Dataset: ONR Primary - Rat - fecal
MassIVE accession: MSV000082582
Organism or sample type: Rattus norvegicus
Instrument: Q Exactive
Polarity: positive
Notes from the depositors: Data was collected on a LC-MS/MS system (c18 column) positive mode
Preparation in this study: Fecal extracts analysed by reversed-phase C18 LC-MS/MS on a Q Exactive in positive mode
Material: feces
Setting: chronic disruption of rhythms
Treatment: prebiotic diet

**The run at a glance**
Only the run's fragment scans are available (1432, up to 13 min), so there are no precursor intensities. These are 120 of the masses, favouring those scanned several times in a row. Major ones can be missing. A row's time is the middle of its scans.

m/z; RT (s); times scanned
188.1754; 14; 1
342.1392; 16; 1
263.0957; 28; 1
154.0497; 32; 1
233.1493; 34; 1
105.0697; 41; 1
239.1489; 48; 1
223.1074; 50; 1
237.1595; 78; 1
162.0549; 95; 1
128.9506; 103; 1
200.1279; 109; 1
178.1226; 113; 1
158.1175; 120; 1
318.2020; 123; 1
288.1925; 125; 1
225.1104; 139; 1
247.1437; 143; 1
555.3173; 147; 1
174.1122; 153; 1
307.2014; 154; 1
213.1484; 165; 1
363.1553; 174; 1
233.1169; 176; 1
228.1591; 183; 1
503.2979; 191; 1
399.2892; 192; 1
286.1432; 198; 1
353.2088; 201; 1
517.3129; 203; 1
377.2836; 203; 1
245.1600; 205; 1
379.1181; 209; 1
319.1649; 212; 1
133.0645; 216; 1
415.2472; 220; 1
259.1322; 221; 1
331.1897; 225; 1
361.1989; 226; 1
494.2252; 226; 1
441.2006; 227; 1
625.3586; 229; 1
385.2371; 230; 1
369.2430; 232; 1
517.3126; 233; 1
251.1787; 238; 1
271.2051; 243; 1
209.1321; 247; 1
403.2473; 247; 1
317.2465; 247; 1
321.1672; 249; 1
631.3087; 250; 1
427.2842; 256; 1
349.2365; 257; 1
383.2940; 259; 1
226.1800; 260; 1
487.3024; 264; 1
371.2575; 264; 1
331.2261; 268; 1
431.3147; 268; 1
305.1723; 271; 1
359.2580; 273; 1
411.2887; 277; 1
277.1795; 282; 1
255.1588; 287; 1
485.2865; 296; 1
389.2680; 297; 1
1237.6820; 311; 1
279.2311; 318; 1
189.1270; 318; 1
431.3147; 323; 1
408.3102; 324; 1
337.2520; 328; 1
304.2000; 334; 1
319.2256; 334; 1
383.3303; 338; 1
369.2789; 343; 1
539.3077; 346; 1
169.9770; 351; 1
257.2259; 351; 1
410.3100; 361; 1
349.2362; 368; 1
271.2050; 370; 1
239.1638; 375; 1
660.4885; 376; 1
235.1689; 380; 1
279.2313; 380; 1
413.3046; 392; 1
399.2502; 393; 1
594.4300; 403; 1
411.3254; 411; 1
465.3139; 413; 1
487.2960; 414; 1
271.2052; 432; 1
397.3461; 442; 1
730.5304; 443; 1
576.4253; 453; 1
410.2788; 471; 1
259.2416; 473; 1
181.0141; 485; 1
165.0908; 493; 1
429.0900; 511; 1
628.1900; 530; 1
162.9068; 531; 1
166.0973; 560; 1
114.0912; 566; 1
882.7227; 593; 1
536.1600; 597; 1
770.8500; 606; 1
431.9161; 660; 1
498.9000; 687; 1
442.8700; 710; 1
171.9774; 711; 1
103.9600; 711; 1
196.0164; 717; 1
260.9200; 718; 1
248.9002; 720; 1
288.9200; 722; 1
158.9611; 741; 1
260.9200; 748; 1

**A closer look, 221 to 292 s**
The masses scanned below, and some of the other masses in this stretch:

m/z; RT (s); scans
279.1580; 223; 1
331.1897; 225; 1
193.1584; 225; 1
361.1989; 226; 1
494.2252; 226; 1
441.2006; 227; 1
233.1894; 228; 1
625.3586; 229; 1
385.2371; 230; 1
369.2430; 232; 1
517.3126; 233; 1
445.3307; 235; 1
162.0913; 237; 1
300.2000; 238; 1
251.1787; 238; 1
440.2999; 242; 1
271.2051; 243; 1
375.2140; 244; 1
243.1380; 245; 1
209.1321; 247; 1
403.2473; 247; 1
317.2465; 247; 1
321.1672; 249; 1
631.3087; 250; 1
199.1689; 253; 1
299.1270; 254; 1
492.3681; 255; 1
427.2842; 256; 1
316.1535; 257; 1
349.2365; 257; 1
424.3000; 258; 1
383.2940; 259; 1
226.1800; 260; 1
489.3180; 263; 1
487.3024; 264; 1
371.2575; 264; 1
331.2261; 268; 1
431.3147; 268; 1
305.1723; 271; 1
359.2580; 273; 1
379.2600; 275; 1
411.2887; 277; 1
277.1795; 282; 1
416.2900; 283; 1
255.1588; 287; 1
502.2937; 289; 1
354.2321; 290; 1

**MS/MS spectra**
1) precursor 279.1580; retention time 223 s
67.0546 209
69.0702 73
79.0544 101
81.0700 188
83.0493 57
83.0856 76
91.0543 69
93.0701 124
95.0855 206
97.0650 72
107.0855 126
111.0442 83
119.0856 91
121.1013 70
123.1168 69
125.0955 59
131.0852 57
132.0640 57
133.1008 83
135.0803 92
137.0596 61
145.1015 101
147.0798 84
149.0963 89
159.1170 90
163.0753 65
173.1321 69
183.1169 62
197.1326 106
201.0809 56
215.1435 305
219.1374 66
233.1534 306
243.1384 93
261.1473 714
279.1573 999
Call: Ion formula C16H23O4+; adduct and structure open.
Annotated peaks: m/z 279.1573 C16H23O4+ precursor; m/z 261.1473 C16H21O3+ (loss of H2O); m/z 243.1384 C16H19O2+ (loss of 2 H2O); m/z 233.1534 C15H21O2+ (loss of CH2O2); m/z 219.1374 C14H19O2+ (loss of C2H4O2); m/z 215.1435 C15H19O+ (loss of CH2O2 + H2O); m/z 197.1326 C15H17+; m/z 183.1169 C14H15+; m/z 173.1321 C13H17+; m/z 163.0753 C10H11O2+; m/z 159.1170 C12H15+; m/z 149.0963 C10H13O+; m/z 147.0798 C10H11O+; m/z 145.1015 C11H13+; m/z 137.0596 C8H9O2+; m/z 135.0803 C9H11O+; m/z 133.1008 C10H13+; m/z 131.0852 C10H11+; m/z 125.0955 C8H13O+; m/z 123.1168 C9H15+; m/z 121.1013 C9H13+; m/z 119.0856 C9H11+; m/z 111.0442 C6H7O2+; m/z 107.0855 C8H11+; m/z 97.0650 C6H9O+; m/z 95.0855 C7H11+; m/z 93.0701 C7H9+; m/z 91.0543 C7H7+; m/z 83.0856 C6H11+; m/z 83.0493 C5H7O+; m/z 81.0700 C6H9+; m/z 79.0544 C6H7+; m/z 69.0702 C5H9+; m/z 67.0546 C5H7+

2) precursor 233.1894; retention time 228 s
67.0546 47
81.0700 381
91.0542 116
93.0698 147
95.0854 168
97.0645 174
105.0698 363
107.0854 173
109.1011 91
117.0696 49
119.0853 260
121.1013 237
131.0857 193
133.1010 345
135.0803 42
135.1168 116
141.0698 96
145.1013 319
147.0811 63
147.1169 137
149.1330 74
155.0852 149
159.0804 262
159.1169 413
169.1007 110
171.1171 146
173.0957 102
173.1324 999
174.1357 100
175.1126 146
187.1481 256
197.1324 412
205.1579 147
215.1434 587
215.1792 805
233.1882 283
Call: Ion formula C16H25O+; adduct and structure open.
Annotated peaks: m/z 233.1882 C16H25O+ precursor; m/z 215.1792 C16H23+ (loss of H2O); m/z 205.1579 C14H21O+ (loss of C2H4); m/z 187.1481 C14H19+ (loss of C2H6O); m/z 175.1126 C12H15O+ (loss of C4H10); m/z 173.1324 C13H17+ (loss of C3H8O); m/z 171.1171 C13H15+; m/z 159.1169 C12H15+ (loss of C4H10O); m/z 149.1330 C11H17+ (loss of C5H8O); m/z 147.1169 C11H15+ (loss of C5H10O); m/z 147.0811 C10H11O+ (loss of C6H14); m/z 145.1013 C11H13+ (loss of C5H12O); m/z 135.1168 C10H15+ (loss of C6H10O); m/z 135.0803 C9H11O+ (loss of C7H14); m/z 133.1010 C10H13+; m/z 131.0857 C10H11+; m/z 121.1013 C9H13+; m/z 119.0853 C9H11+; m/z 117.0696 C9H9+; m/z 109.1011 C8H13+; m/z 107.0854 C8H11+; m/z 105.0698 C8H9+; m/z 97.0645 C6H9O+; m/z 95.0854 C7H11+; m/z 93.0698 C7H9+; m/z 91.0542 C7H7+; m/z 81.0700 C6H9+; m/z 67.0546 C5H7+

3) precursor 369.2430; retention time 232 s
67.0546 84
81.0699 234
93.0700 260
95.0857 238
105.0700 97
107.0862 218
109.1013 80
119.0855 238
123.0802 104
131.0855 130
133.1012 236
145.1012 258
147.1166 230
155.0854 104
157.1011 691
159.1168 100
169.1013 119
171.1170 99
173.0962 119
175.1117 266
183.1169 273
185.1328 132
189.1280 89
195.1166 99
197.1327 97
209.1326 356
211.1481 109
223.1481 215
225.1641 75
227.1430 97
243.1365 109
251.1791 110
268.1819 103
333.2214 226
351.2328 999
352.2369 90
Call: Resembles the [M+H-2H2O]+ spectrum of Muricholic acid (CC(CCC(=O)O)C1CCC2C3C(O)C(O)C4CC(O)CCC4(C)C3CCC12C, m/z 373.2737); the precursor differs by -H4. Ion formula C24H33O3+. The link is tentative.
Annotated peaks: m/z 351.2328 C24H31O2+ (loss of H2O); m/z 333.2214 C24H29O+ (loss of 2 H2O); m/z 251.1791 C19H23+; m/z 227.1430 C16H19O+; m/z 223.1481 C17H19+; m/z 211.1481 C16H19+; m/z 209.1326 C16H17+; m/z 195.1166 C15H15+; m/z 185.1328 C14H17+; m/z 183.1169 C14H15+; m/z 175.1117 C12H15O+; m/z 173.0962 C12H13O+; m/z 171.1170 C13H15+; m/z 169.1013 C13H13+; m/z 159.1168 C12H15+; m/z 157.1011 C12H13+; m/z 155.0854 C12H11+; m/z 147.1166 C11H15+; m/z 145.1012 C11H13+; m/z 133.1012 C10H13+; m/z 131.0855 C10H11+; m/z 123.0802 C8H11O+; m/z 119.0855 C9H11+; m/z 109.1013 C8H13+; m/z 107.0862 C8H11+; m/z 105.0700 C8H9+; m/z 95.0857 C7H11+; m/z 93.0700 C7H9+; m/z 81.0699 C6H9+; m/z 67.0546 C5H7+

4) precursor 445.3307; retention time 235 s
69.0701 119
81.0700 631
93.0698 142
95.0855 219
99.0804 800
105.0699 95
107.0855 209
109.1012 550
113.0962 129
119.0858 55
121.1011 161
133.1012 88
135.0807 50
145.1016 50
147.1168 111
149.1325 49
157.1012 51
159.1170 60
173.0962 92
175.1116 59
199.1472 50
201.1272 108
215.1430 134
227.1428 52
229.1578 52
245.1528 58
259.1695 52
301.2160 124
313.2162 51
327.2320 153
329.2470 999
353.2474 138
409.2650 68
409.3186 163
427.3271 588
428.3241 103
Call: Likely formula C28H44O4 ([M+H]+, ion C28H45O4+). Likely class: Steroids and steroid derivatives.
Annotated peaks: m/z 329.2470 C22H33O2+; m/z 327.2320 C22H31O2+; m/z 313.2162 C21H29O2+; m/z 301.2160 C20H29O2+; m/z 259.1695 C17H23O2+; m/z 245.1528 C16H21O2+; m/z 229.1578 C16H21O+; m/z 227.1428 C16H19O+; m/z 215.1430 C15H19O+; m/z 201.1272 C14H17O+; m/z 199.1472 C15H19+; m/z 175.1116 C12H15O+; m/z 173.0962 C12H13O+; m/z 159.1170 C12H15+; m/z 157.1012 C12H13+; m/z 149.1325 C11H17+; m/z 147.1168 C11H15+; m/z 145.1016 C11H13+; m/z 135.0807 C9H11O+; m/z 133.1012 C10H13+; m/z 121.1011 C9H13+; m/z 119.0858 C9H11+; m/z 113.0962 C7H13O+; m/z 109.1012 C8H13+; m/z 107.0855 C8H11+; m/z 105.0699 C8H9+; m/z 99.0804 C6H11O+; m/z 95.0855 C7H11+; m/z 93.0698 C7H9+; m/z 81.0700 C6H9+; m/z 69.0701 C5H9+

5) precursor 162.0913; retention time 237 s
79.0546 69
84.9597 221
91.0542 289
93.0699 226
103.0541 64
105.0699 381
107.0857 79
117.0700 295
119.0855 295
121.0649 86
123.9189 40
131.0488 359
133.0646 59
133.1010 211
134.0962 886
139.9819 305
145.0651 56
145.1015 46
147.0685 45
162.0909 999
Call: Ion formula C10H12NO+; adduct and structure open.
Annotated peaks: m/z 162.0909 C10H12NO+ precursor; m/z 145.0651 C10H9O+ (loss of NH3); m/z 134.0962 C9H12N+ (loss of CO); m/z 133.0646 C9H9O+ (loss of CH3N); m/z 131.0488 C9H7O+ (loss of CH5N); m/z 121.0649 C8H9O+ (loss of C2H3N); m/z 119.0855 C9H11+ (loss of HNCO); m/z 117.0700 C9H9+ (loss of CH3NO); m/z 107.0857 C8H11+ (loss of C2HNO); m/z 105.0699 C8H9+ (loss of C2H3NO); m/z 103.0541 C8H7+ (loss of C2H5NO); m/z 93.0699 C7H9+ (loss of C3H3NO); m/z 91.0542 C7H7+ (loss of C3H5NO); m/z 79.0546 C6H7+ (loss of C4H5NO)
Ranked candidates: N-Methylphenylalanine, CNC(Cc1ccccc1)C(=O)O as [M+H-H2O]+: 7%; N-methylbicyclo[4.2.0]octa-1,3,5-triene-7-carboxamide, CNC(=O)C1Cc2ccccc21 as [M+H]+: 3%; none of these: 90%

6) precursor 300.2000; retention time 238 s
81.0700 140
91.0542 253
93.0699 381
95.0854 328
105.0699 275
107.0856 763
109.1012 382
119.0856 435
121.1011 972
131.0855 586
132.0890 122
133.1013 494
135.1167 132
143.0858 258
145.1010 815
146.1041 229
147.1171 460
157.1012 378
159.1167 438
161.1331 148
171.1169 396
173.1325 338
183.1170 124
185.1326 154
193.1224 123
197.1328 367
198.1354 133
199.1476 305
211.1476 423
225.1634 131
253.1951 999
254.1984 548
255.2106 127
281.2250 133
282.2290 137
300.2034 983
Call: By mass alone: 135.1167 C10H15+, 121.1011 C9H13+, 109.1012 C8H13+, 107.0856 C8H11+, 95.0854 C7H11+, 93.0699 C7H9+, 91.0542 C7H7+, 81.0700 C6H9+. Commonly read as 91.0542 (benzyl or tropylium), though other structures fit.

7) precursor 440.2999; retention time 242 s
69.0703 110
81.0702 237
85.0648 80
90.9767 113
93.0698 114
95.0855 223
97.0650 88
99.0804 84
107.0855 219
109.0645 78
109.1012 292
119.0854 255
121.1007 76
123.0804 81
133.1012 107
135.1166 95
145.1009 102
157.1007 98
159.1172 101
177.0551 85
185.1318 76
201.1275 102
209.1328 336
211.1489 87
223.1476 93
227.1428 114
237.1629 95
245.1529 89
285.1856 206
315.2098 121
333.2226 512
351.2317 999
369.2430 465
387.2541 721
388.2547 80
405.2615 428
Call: Likely formula C24H38O6 ([M+NH4]+, ion C24H42NO6+). Likely class: Steroids and steroid derivatives.
Annotated peaks: m/z 387.2541 C24H35O4+ (loss of 2 H2O + NH3); m/z 369.2430 C24H33O3+; m/z 351.2317 C24H31O2+; m/z 237.1629 C18H21+; m/z 227.1428 C16H19O+; m/z 223.1476 C17H19+; m/z 211.1489 C16H19+; m/z 209.1328 C16H17+; m/z 201.1275 C14H17O+; m/z 185.1318 C14H17+; m/z 177.0551 C10H9O3+; m/z 159.1172 C12H15+; m/z 157.1007 C12H13+; m/z 145.1009 C11H13+; m/z 135.1166 C10H15+; m/z 133.1012 C10H13+; m/z 123.0804 C8H11O+; m/z 121.1007 C9H13+; m/z 119.0854 C9H11+; m/z 109.1012 C8H13+; m/z 109.0645 C7H9O+; m/z 107.0855 C8H11+; m/z 99.0804 C6H11O+; m/z 97.0650 C6H9O+; m/z 95.0855 C7H11+; m/z 93.0698 C7H9+; m/z 85.0648 C5H9O+; m/z 81.0702 C6H9+; m/z 69.0703 C5H9+
Ranked candidates for C24H38O6 [M+NH4]+: CC(CCC(=O)O)C1CCC2C3C(=O)C(O)C4CC(O)CCC4(C)C3CC(O)C12C: 15%; CC(CCC(=O)O)C1CCC2C3C(O)CC4CC(=O)C(O)CC4(C)C3CC(O)C12C: 3%; none of these: 82%

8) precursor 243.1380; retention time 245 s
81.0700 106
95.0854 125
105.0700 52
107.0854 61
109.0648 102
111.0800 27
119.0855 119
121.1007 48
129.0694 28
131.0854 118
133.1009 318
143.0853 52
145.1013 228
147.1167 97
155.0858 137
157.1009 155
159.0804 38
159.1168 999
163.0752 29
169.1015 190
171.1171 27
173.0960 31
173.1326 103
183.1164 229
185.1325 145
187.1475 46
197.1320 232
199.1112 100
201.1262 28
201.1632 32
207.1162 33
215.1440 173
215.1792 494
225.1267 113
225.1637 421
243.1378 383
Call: Best ion formula, uncertain: C16H19O2+.
Annotated peaks: m/z 243.1378 C16H19O2+ precursor; m/z 225.1267 C16H17O+ (loss of H2O); m/z 199.1112 C14H15O+ (loss of C2H4O); m/z 197.1320 C15H17+ (loss of CH2O2); m/z 187.1475 C14H19+ (loss of C2O2); m/z 185.1325 C14H17+ (loss of C2H2O2); m/z 183.1164 C14H15+ (loss of C2H4O2); m/z 173.1326 C13H17+ (loss of C3H2O2); m/z 169.1015 C13H13+ (loss of C3H6O2); m/z 159.1168 C12H15+ (loss of C4H4O2); m/z 157.1009 C12H13+ (loss of C4H6O2); m/z 155.0858 C12H11+ (loss of C4H8O2); m/z 147.1167 C11H15+ (loss of C5H4O2); m/z 145.1013 C11H13+ (loss of C5H6O2); m/z 143.0853 C11H11+; m/z 133.1009 C10H13+; m/z 131.0854 C10H11+; m/z 121.1007 C9H13+; m/z 119.0855 C9H11+; m/z 109.0648 C7H9O+; m/z 107.0854 C8H11+; m/z 105.0700 C8H9+; m/z 95.0854 C7H11+; m/z 81.0700 C6H9+

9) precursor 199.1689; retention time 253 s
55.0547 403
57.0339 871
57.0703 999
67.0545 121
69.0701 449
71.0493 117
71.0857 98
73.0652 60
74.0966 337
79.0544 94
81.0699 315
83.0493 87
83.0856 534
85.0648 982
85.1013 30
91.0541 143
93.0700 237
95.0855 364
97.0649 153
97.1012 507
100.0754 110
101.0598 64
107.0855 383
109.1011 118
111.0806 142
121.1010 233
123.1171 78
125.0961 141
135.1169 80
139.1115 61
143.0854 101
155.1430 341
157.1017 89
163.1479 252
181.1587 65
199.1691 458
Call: Ion formula C12H23O2+; adduct and structure open.
Annotated peaks: m/z 199.1691 C12H23O2+ precursor; m/z 181.1587 C12H21O+ (loss of H2O); m/z 163.1479 C12H19+ (loss of 2 H2O); m/z 155.1430 C10H19O+ (loss of C2H4O); m/z 139.1115 C9H15O+ (loss of C3H8O); m/z 135.1169 C10H15+; m/z 125.0961 C8H13O+ (loss of C4H10O); m/z 123.1171 C9H15+ (loss of C3H8O2); m/z 121.1010 C9H13+; m/z 111.0806 C7H11O+ (loss of C5H12O); m/z 109.1011 C8H13+ (loss of C4H10O2); m/z 107.0855 C8H11+; m/z 101.0598 C5H9O2+ (loss of C7H14); m/z 97.1012 C7H13+; m/z 97.0649 C6H9O+; m/z 95.0855 C7H11+; m/z 93.0700 C7H9+; m/z 91.0541 C7H7+; m/z 85.0648 C5H9O+; m/z 83.0856 C6H11+; m/z 83.0493 C5H7O+; m/z 81.0699 C6H9+; m/z 79.0544 C6H7+; m/z 73.0652 C4H9O+; m/z 71.0857 C5H11+; m/z 71.0493 C4H7O+; m/z 69.0701 C5H9+; m/z 67.0545 C5H7+; m/z 57.0703 C4H9+; m/z 57.0339 C3H5O+; m/z 55.0547 C4H7+

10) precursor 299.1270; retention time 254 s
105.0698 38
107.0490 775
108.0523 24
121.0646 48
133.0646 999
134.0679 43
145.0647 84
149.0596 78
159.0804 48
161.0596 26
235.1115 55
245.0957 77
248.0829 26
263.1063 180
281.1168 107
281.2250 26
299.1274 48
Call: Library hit: Enterolactone; C18H18O4; [M+H]+; O=C1OCC(Cc2cccc(O)c2)C1Cc1cccc(O)c1. Belongs to Lignans, neolignans and related compounds > Furanoid lignans.
Annotated peaks: m/z 299.1274 C18H19O4+ precursor; m/z 281.1168 C18H17O3+ (loss of H2O); m/z 263.1063 C18H15O2+ (loss of 2 H2O); m/z 245.0957 C18H13O+ (loss of 3 H2O); m/z 235.1115 C17H15O+ (loss of CH2O2 + H2O); m/z 161.0596 C10H9O2+; m/z 159.0804 C11H11O+; m/z 149.0596 C9H9O2+; m/z 145.0647 C10H9O+; m/z 133.0646 C9H9O+; m/z 121.0646 C8H9O+; m/z 107.0490 C7H7O+ from *Cc1cccc(O)c1; m/z 105.0698 C8H9+

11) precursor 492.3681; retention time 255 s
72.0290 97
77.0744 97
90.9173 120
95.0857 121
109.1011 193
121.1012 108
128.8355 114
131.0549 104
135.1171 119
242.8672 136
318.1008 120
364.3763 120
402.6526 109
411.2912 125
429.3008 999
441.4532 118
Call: Ion formula C29H50NO5+; adduct and structure open.
Annotated peaks: m/z 429.3008 C27H41O4+; m/z 135.1171 C10H15+; m/z 121.1012 C9H13+; m/z 109.1011 C8H13+; m/z 95.0857 C7H11+

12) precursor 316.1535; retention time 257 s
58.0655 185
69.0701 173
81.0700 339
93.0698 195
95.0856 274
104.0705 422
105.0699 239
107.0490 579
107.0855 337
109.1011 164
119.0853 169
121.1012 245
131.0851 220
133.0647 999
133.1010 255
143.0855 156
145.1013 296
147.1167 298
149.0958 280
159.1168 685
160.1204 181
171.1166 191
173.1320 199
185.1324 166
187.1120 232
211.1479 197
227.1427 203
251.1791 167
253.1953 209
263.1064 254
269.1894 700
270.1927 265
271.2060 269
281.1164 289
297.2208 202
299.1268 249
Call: Appears at about the same time as scan 10, and together they fit one molecule, C18H18O4, as [M+H]+ there and [M+NH4]+ here. The ion is then C18H22NO4+.
Annotated peaks: m/z 299.1268 C18H19O4+ (loss of NH3); m/z 281.1164 C18H17O3+ (loss of H2O + NH3); m/z 263.1064 C18H15O2+ (loss of 2 H2O + NH3); m/z 227.1427 C16H19O+ (loss of C2H3NO3); m/z 211.1479 C16H19+; m/z 187.1120 C13H15O+; m/z 185.1324 C14H17+; m/z 173.1320 C13H17+; m/z 171.1166 C13H15+; m/z 159.1168 C12H15+; m/z 149.0958 C10H13O+; m/z 147.1167 C11H15+; m/z 145.1013 C11H13+; m/z 143.0855 C11H11+; m/z 133.1010 C10H13+; m/z 133.0647 C9H9O+; m/z 131.0851 C10H11+; m/z 121.1012 C9H13+; m/z 119.0853 C9H11+; m/z 109.1011 C8H13+; m/z 107.0855 C8H11+; m/z 107.0490 C7H7O+; m/z 105.0699 C8H9+; m/z 95.0856 C7H11+; m/z 93.0698 C7H9+; m/z 81.0700 C6H9+; m/z 69.0701 C5H9+

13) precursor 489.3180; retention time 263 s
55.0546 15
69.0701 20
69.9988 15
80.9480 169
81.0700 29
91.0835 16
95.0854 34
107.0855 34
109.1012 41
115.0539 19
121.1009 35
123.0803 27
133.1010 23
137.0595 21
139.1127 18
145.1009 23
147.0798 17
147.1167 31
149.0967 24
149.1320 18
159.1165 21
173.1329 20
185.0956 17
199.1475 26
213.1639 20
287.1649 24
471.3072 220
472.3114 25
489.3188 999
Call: Likely formula C27H46O6 ([M+Na]+, ion C27H46NaO6+).
Annotated peaks: m/z 489.3188 C27H46NaO6+ precursor; m/z 471.3072 C27H44NaO5+ (loss of H2O); m/z 213.1639 C16H21+; m/z 199.1475 C15H19+; m/z 185.0956 C13H13O+; m/z 173.1329 C13H17+; m/z 159.1165 C12H15+; m/z 149.1320 C11H17+; m/z 149.0967 C10H13O+; m/z 147.1167 C11H15+; m/z 147.0798 C10H11O+; m/z 145.1009 C11H13+; m/z 139.1127 C9H15O+; m/z 137.0595 C8H9O2+; m/z 133.1010 C10H13+; m/z 123.0803 C8H11O+; m/z 121.1009 C9H13+; m/z 115.0539 C9H7+; m/z 109.1012 C8H13+; m/z 107.0855 C8H11+; m/z 95.0854 C7H11+; m/z 81.0700 C6H9+; m/z 69.0701 C5H9+; m/z 55.0546 C4H7+

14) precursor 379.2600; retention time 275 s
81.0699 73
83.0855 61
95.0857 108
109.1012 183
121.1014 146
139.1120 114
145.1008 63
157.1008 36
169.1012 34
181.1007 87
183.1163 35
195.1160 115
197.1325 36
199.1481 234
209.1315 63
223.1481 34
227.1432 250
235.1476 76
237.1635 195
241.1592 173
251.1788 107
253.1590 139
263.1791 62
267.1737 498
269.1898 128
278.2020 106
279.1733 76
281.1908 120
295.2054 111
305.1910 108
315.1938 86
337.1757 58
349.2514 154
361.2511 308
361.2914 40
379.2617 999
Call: Mass differences fit H2O to 361.2511. By mass alone: 169.1012 C13H13+, 157.1008 C12H13+, 145.1008 C11H13+, 139.1120 C9H15O+, 121.1014 C9H13+, 109.1012 C8H13+, 95.0857 C7H11+, 83.0855 C6H11+, 81.0699 C6H9+. Ranked ion formulas (unconfirmed): C24H36NaO2+ 0.28.

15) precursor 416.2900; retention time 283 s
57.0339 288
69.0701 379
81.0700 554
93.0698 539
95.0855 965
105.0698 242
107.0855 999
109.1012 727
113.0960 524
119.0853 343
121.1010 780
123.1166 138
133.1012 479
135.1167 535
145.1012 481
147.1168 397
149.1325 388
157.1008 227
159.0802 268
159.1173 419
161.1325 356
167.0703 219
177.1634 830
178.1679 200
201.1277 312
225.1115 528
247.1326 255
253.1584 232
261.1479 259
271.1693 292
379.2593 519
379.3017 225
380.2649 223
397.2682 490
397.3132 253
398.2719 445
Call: By mass alone: 161.1325 C12H17+, 159.1173 C12H15+, 157.1008 C12H13+, 149.1325 C11H17+, 147.1168 C11H15+, 145.1012 C11H13+, 135.1167 C10H15+, 133.1012 C10H13+, 123.1166 C9H15+, 121.1010 C9H13+, 119.0853 C9H11+, 113.0960 C7H13O+, 109.1012 C8H13+, 107.0855 C8H11+, 105.0698 C8H9+, 95.0855 C7H11+, 93.0698 C7H9+, 81.0700 C6H9+, 69.0701 C5H9+, 57.0339 C3H5O+. Ranked ion formulas (unconfirmed): C24H38N3O3+ 0.39.

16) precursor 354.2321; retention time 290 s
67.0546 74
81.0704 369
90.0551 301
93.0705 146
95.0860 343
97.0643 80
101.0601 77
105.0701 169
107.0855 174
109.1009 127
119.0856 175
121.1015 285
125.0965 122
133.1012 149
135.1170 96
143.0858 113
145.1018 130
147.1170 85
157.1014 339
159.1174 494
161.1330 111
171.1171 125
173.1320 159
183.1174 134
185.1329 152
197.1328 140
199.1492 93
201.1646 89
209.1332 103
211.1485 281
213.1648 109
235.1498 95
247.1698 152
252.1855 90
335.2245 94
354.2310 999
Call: By mass alone: 173.1320 C13H17+, 161.1330 C12H17+, 159.1174 C12H15+, 147.1170 C11H15+, 145.1018 C11H13+, 143.0858 C11H11+, 135.1170 C10H15+, 133.1012 C10H13+, 125.0965 C8H13O+, 121.1015 C9H13+, 119.0856 C9H11+, 109.1009 C8H13+, 107.0855 C8H11+, 105.0701 C8H9+, 101.0601 C5H9O2+, 95.0860 C7H11+, 93.0705 C7H9+, 90.0551 C3H8NO2+, 81.0704 C6H9+, 67.0546 C5H7+.

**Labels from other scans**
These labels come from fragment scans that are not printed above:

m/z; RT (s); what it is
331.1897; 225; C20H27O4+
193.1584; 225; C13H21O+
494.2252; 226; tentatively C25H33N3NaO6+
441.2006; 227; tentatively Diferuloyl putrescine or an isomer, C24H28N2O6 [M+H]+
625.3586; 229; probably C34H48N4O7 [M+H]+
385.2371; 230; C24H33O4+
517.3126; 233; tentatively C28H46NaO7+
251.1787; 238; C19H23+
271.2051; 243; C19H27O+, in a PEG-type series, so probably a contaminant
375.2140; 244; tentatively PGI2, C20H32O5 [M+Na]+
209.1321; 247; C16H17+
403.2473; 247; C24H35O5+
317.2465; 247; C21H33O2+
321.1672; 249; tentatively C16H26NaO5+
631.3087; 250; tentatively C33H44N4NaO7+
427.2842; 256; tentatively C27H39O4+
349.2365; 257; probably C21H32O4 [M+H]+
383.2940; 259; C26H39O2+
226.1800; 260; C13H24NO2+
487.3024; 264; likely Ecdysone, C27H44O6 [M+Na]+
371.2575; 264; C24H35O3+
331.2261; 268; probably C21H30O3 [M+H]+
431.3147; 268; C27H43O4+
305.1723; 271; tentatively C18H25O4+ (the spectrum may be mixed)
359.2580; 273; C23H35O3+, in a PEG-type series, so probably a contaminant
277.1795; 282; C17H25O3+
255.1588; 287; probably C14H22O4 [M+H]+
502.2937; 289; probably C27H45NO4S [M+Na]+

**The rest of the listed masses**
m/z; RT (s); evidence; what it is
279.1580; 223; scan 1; C16H23O4+
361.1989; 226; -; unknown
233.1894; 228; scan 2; C16H25O+
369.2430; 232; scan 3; C24H33O3+
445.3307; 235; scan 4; probably C28H44O4 [M+H]+
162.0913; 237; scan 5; C10H12NO+
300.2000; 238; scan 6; unknown
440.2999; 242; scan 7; probably C24H38O6 [M+NH4]+
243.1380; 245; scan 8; tentatively C16H19O2+
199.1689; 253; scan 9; C12H23O2+
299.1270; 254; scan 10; putatively Enterolactone, C18H18O4 [M+H]+
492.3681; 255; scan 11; C29H50NO5+
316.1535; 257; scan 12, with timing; probably [M+NH4]+ of the molecule that gives 299.1270 (putatively Enterolactone)
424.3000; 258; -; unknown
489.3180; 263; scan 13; probably C27H46O6 [M+Na]+
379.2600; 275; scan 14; unknown
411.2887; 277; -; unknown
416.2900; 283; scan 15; unknown
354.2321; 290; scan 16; unknown

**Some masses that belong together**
- At 254 s, 2 masses probably come from one molecule, putatively Enterolactone (C18H18O4): 299.1270 [M+H]+ and 316.1535 [M+NH4]+.